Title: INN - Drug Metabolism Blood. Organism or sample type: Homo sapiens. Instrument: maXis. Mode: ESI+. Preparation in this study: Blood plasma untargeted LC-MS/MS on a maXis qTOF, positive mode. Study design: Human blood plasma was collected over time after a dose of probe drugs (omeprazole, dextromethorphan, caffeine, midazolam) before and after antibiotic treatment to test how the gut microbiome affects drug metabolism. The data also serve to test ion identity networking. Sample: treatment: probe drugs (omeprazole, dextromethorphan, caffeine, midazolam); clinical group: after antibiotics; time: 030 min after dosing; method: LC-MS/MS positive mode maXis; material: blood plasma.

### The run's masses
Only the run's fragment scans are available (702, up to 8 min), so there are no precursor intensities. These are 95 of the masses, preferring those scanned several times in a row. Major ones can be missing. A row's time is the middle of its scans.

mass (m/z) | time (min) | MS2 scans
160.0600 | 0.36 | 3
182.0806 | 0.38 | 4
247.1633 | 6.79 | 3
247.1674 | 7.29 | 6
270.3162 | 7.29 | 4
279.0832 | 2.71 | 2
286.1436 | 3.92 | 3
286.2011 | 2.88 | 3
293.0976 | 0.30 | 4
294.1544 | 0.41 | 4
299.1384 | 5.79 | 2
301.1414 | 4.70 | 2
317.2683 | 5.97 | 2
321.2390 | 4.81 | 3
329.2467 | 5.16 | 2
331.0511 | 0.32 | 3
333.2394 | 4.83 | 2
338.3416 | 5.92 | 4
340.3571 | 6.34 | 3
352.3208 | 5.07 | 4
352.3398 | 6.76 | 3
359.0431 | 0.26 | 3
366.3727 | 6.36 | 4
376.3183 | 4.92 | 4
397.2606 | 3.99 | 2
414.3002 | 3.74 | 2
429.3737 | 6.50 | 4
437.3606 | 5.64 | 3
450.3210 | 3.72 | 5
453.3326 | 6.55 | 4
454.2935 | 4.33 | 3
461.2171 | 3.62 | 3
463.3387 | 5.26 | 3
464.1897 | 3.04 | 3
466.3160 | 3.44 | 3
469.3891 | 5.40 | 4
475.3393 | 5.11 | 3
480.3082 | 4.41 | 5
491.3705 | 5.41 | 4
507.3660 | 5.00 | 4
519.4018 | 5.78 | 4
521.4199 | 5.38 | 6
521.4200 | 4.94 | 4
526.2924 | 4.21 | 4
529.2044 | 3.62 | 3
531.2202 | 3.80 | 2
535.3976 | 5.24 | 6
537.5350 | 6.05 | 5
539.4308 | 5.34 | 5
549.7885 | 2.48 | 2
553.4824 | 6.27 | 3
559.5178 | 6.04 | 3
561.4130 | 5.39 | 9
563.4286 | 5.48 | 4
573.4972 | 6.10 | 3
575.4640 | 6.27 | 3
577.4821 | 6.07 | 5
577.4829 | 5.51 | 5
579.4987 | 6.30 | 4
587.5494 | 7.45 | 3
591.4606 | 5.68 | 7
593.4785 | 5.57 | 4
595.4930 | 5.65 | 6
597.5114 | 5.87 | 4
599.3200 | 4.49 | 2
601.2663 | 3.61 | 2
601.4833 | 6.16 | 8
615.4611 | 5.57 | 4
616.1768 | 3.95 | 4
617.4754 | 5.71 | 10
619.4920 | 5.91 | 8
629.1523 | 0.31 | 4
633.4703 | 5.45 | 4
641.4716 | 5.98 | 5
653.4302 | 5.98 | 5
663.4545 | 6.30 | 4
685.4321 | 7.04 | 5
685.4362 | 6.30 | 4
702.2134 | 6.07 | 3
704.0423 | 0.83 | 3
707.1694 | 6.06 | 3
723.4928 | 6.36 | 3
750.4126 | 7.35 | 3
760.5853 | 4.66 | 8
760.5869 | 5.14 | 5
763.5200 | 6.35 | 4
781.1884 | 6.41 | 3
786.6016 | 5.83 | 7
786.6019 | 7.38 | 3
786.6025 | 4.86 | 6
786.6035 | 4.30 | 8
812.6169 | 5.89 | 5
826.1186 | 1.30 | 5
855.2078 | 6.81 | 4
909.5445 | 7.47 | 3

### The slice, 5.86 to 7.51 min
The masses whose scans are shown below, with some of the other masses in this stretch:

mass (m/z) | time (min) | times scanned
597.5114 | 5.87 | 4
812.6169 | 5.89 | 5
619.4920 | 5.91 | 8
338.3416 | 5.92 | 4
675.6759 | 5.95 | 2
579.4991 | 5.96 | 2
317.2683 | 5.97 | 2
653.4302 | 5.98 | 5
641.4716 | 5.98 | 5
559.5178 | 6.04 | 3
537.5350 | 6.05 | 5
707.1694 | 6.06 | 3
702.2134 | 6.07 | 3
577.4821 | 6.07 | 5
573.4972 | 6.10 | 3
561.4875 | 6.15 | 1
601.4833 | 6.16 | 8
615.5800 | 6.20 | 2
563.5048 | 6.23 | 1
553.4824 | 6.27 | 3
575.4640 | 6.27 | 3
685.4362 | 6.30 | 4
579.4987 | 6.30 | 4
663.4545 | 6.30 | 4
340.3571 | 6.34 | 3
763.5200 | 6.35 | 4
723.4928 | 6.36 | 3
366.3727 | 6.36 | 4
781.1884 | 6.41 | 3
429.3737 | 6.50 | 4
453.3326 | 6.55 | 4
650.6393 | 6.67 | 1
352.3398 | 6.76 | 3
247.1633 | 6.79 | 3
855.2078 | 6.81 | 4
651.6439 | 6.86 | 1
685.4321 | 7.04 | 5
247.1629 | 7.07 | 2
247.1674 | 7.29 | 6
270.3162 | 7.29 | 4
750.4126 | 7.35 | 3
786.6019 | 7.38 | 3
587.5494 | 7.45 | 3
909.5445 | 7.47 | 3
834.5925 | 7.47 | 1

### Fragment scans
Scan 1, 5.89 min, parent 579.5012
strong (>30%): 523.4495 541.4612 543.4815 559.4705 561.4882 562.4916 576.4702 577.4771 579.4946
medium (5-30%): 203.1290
Tentative composition C36H67O5+.

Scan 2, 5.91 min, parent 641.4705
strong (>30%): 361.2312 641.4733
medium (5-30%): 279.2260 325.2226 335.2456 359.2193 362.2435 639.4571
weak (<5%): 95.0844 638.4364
Tentative composition C40H65O6+. This scan alone may not settle the call.

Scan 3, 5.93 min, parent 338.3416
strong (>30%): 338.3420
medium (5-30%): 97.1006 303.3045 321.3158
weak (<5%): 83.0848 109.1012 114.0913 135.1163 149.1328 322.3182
FA 22:1 amide, C22H43NO, [M+H]+ (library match).
Assigned peaks:
  83.0848: C6H11+
  97.1006: C7H13+
  109.1012: C8H13+
  114.0913: C6H12NO+
  135.1163: C10H15+
  149.1328: C11H17+
  303.3045: C22H39+ (loss of H2O + NH3)
  321.3158: C22H41O+ (loss of NH3)
  338.3420: C22H44NO+ precursor

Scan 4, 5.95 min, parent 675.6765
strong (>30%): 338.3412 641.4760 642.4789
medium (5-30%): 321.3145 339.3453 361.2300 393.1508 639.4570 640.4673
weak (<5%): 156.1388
Appears at about the same time as scan 3, and the two masses fit one molecule, C22H43NO, as [M+H]+ there and [2M+H]+ here. So this ion is probably C44H87N2O2+.

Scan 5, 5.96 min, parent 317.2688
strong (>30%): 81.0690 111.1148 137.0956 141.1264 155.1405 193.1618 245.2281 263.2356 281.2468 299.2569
Tentative composition C18H37O4+. Class: Fatty Acyls.
Assigned peaks:
  81.0690: C6H9+
  137.0956: C9H13O+
  141.1264: C9H17O+
  245.2281: C18H29+
  263.2356: C18H31O+ (loss of 3 H2O)
  281.2468: C18H33O2+ (loss of 2 H2O)
  299.2569: C18H35O3+ (loss of H2O)

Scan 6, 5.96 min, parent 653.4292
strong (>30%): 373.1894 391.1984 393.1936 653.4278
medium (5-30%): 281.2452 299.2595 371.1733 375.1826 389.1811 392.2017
Formula candidates: C35H62N2O7P+ 0.12.

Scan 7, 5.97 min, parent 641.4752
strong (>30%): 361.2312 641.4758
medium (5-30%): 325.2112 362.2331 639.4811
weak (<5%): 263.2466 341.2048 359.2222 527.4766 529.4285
Tentative composition C40H65O6+. This scan alone may not settle the call.

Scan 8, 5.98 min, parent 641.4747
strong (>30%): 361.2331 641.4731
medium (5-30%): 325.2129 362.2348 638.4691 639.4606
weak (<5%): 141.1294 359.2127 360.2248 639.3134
Tentative composition C40H65O6+. This scan alone may not settle the call.
Assigned peaks:
  325.2129: C22H29O2+
  361.2331: C22H33O4+
  641.4731: C40H65O6+ precursor

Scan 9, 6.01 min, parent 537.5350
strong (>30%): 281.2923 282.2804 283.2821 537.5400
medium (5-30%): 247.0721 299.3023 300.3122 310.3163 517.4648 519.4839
Tentatively N-[2-(hexadecanoylamino)ethyl]hexadecanamide, CCCCCCCCCCCCCCCC(=O)NCCNC(=O)CCCCCCCCCCCCCCC or a related isomer (C34H68N2O2, [M+H]+).
Assigned peaks:
  281.2923: C18H37N2+
  282.2804: C18H36NO+
  299.3023: C18H39N2O+
  537.5400: C34H69N2O2+ precursor

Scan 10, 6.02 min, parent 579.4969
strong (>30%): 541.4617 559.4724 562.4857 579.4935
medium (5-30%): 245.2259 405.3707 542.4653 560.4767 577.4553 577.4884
Tentative composition C36H67O5+. This scan alone may not settle the call.

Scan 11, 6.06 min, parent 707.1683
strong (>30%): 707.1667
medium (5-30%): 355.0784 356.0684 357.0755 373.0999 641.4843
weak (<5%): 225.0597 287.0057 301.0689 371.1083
Formula candidates: C28H35O21+ 0.16.

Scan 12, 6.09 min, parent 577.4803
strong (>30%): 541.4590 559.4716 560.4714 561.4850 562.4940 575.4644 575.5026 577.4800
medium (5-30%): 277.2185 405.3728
Tentative composition C36H65O5+.

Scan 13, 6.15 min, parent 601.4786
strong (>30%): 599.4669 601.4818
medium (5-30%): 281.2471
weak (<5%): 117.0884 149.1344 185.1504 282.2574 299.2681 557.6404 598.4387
Tentative composition C38H65O5+. This scan alone may not settle the call.

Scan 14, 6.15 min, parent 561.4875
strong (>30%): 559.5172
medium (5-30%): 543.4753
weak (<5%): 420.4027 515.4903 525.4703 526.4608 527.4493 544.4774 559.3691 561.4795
Tentative composition C36H65O4+. This scan alone may not settle the call. Some main peaks are unassigned, so the spectrum may be mixed.

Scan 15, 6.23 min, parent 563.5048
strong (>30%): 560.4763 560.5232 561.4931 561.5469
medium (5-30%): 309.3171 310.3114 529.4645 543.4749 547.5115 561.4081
Tentative composition C36H67O4+. This scan alone may not settle the call. Some main peaks are unassigned, so the spectrum may be mixed.

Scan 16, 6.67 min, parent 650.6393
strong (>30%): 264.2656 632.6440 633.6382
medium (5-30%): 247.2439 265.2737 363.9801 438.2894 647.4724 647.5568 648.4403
Likely the lipid Cer 42:1;O2 (C42H83NO3, [M+H]+).
Assigned peaks:
  247.2439: C18H31+
  264.2656: C18H34N+

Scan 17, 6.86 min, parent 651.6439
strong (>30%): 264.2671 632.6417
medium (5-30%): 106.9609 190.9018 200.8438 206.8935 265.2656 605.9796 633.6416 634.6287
A weak lead: Cer 41:2;O2, C41H79NO3, [M+NH4]+.
Assigned peaks:
  264.2671: C18H34N+
  265.2656: C17H33N2+

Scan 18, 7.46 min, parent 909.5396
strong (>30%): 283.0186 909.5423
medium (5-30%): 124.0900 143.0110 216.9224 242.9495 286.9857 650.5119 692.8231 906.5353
Tentative composition C47H83NaO13P+. This scan alone may not settle the call.

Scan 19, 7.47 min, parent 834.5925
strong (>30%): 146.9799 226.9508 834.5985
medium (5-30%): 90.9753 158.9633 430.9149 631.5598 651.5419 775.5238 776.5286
Tentative composition C48H85NO8P+. This scan alone may not settle the call.

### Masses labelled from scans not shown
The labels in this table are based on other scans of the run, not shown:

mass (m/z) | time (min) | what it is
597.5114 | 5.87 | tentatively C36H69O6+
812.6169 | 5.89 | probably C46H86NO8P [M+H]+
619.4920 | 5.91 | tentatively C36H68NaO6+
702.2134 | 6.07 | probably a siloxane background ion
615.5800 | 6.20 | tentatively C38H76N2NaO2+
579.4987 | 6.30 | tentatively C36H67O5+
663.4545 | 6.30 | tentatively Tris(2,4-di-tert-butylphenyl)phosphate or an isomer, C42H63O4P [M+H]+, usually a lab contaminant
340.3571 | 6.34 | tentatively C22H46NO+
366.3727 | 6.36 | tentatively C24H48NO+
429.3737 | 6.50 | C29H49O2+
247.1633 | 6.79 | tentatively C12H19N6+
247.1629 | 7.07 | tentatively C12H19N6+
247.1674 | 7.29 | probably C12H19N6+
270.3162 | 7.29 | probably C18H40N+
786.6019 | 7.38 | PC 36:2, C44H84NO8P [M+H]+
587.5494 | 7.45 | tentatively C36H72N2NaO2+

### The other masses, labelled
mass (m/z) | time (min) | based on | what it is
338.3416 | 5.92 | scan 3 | putatively FA 22:1 amide, C22H43NO [M+H]+, usually a lab contaminant
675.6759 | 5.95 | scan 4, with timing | probably [2M+H]+ of the molecule that gives 338.3416 (putatively FA 22:1 amide), usually a lab contaminant
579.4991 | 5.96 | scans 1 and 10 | tentatively C36H67O5+
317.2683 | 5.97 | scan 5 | tentatively C18H37O4+
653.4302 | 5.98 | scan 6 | not assigned
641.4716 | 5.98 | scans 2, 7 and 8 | tentatively C40H65O6+
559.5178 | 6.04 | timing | probably [M+Na]+ of the molecule that gives 537.5350 (tentatively N-[2-(hexadecanoylamino)ethyl]hexadecanamide or an isomer), usually a lab contaminant
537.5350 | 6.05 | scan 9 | tentatively N-[2-(hexadecanoylamino)ethyl]hexadecanamide or an isomer, C34H68N2O2 [M+H]+, usually a lab contaminant
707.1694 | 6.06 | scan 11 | not assigned
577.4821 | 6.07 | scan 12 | tentatively C36H65O5+
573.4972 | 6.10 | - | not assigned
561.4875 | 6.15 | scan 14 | tentatively C36H65O4+ (the spectrum may be mixed)
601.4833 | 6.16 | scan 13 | tentatively C38H65O5+
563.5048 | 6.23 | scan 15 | tentatively C36H67O4+ (the spectrum may be mixed)
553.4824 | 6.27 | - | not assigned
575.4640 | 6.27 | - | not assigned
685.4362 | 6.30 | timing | probably [M+Na]+ of the molecule that gives 663.4545 (tentatively Tris(2,4-di-tert-butylphenyl)phosphate or an isomer), usually a lab contaminant
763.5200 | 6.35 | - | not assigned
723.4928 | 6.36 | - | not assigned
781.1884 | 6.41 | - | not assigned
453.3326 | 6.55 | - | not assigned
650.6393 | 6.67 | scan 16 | likely Cer 42:1;O2, C42H83NO3 [M+H]+
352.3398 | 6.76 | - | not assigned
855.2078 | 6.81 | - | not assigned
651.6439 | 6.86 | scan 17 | tentatively Cer 41:2;O2, C41H79NO3 [M+NH4]+
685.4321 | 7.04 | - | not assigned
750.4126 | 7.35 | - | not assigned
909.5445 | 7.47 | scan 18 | tentatively C47H83NaO13P+
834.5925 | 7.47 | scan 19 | tentatively C48H85NO8P+

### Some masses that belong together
- At 5.92 min, 2 masses probably come from one molecule, putatively FA 22:1 amide (C22H43NO), usually a lab contaminant: 338.3416 [M+H]+ and 675.6759 [2M+H]+.
- At 6.05 min, 2 masses probably come from one molecule, tentatively N-[2-(hexadecanoylamino)ethyl]hexadecanamide or an isomer (C34H68N2O2), usually a lab contaminant: 537.5350 [M+H]+ and 559.5178 [M+Na]+.
- At 6.30 min, 2 masses probably come from one molecule, tentatively Tris(2,4-di-tert-butylphenyl)phosphate or an isomer (C42H63O4P), usually a lab contaminant: 663.4545 [M+H]+ and 685.4362 [M+Na]+.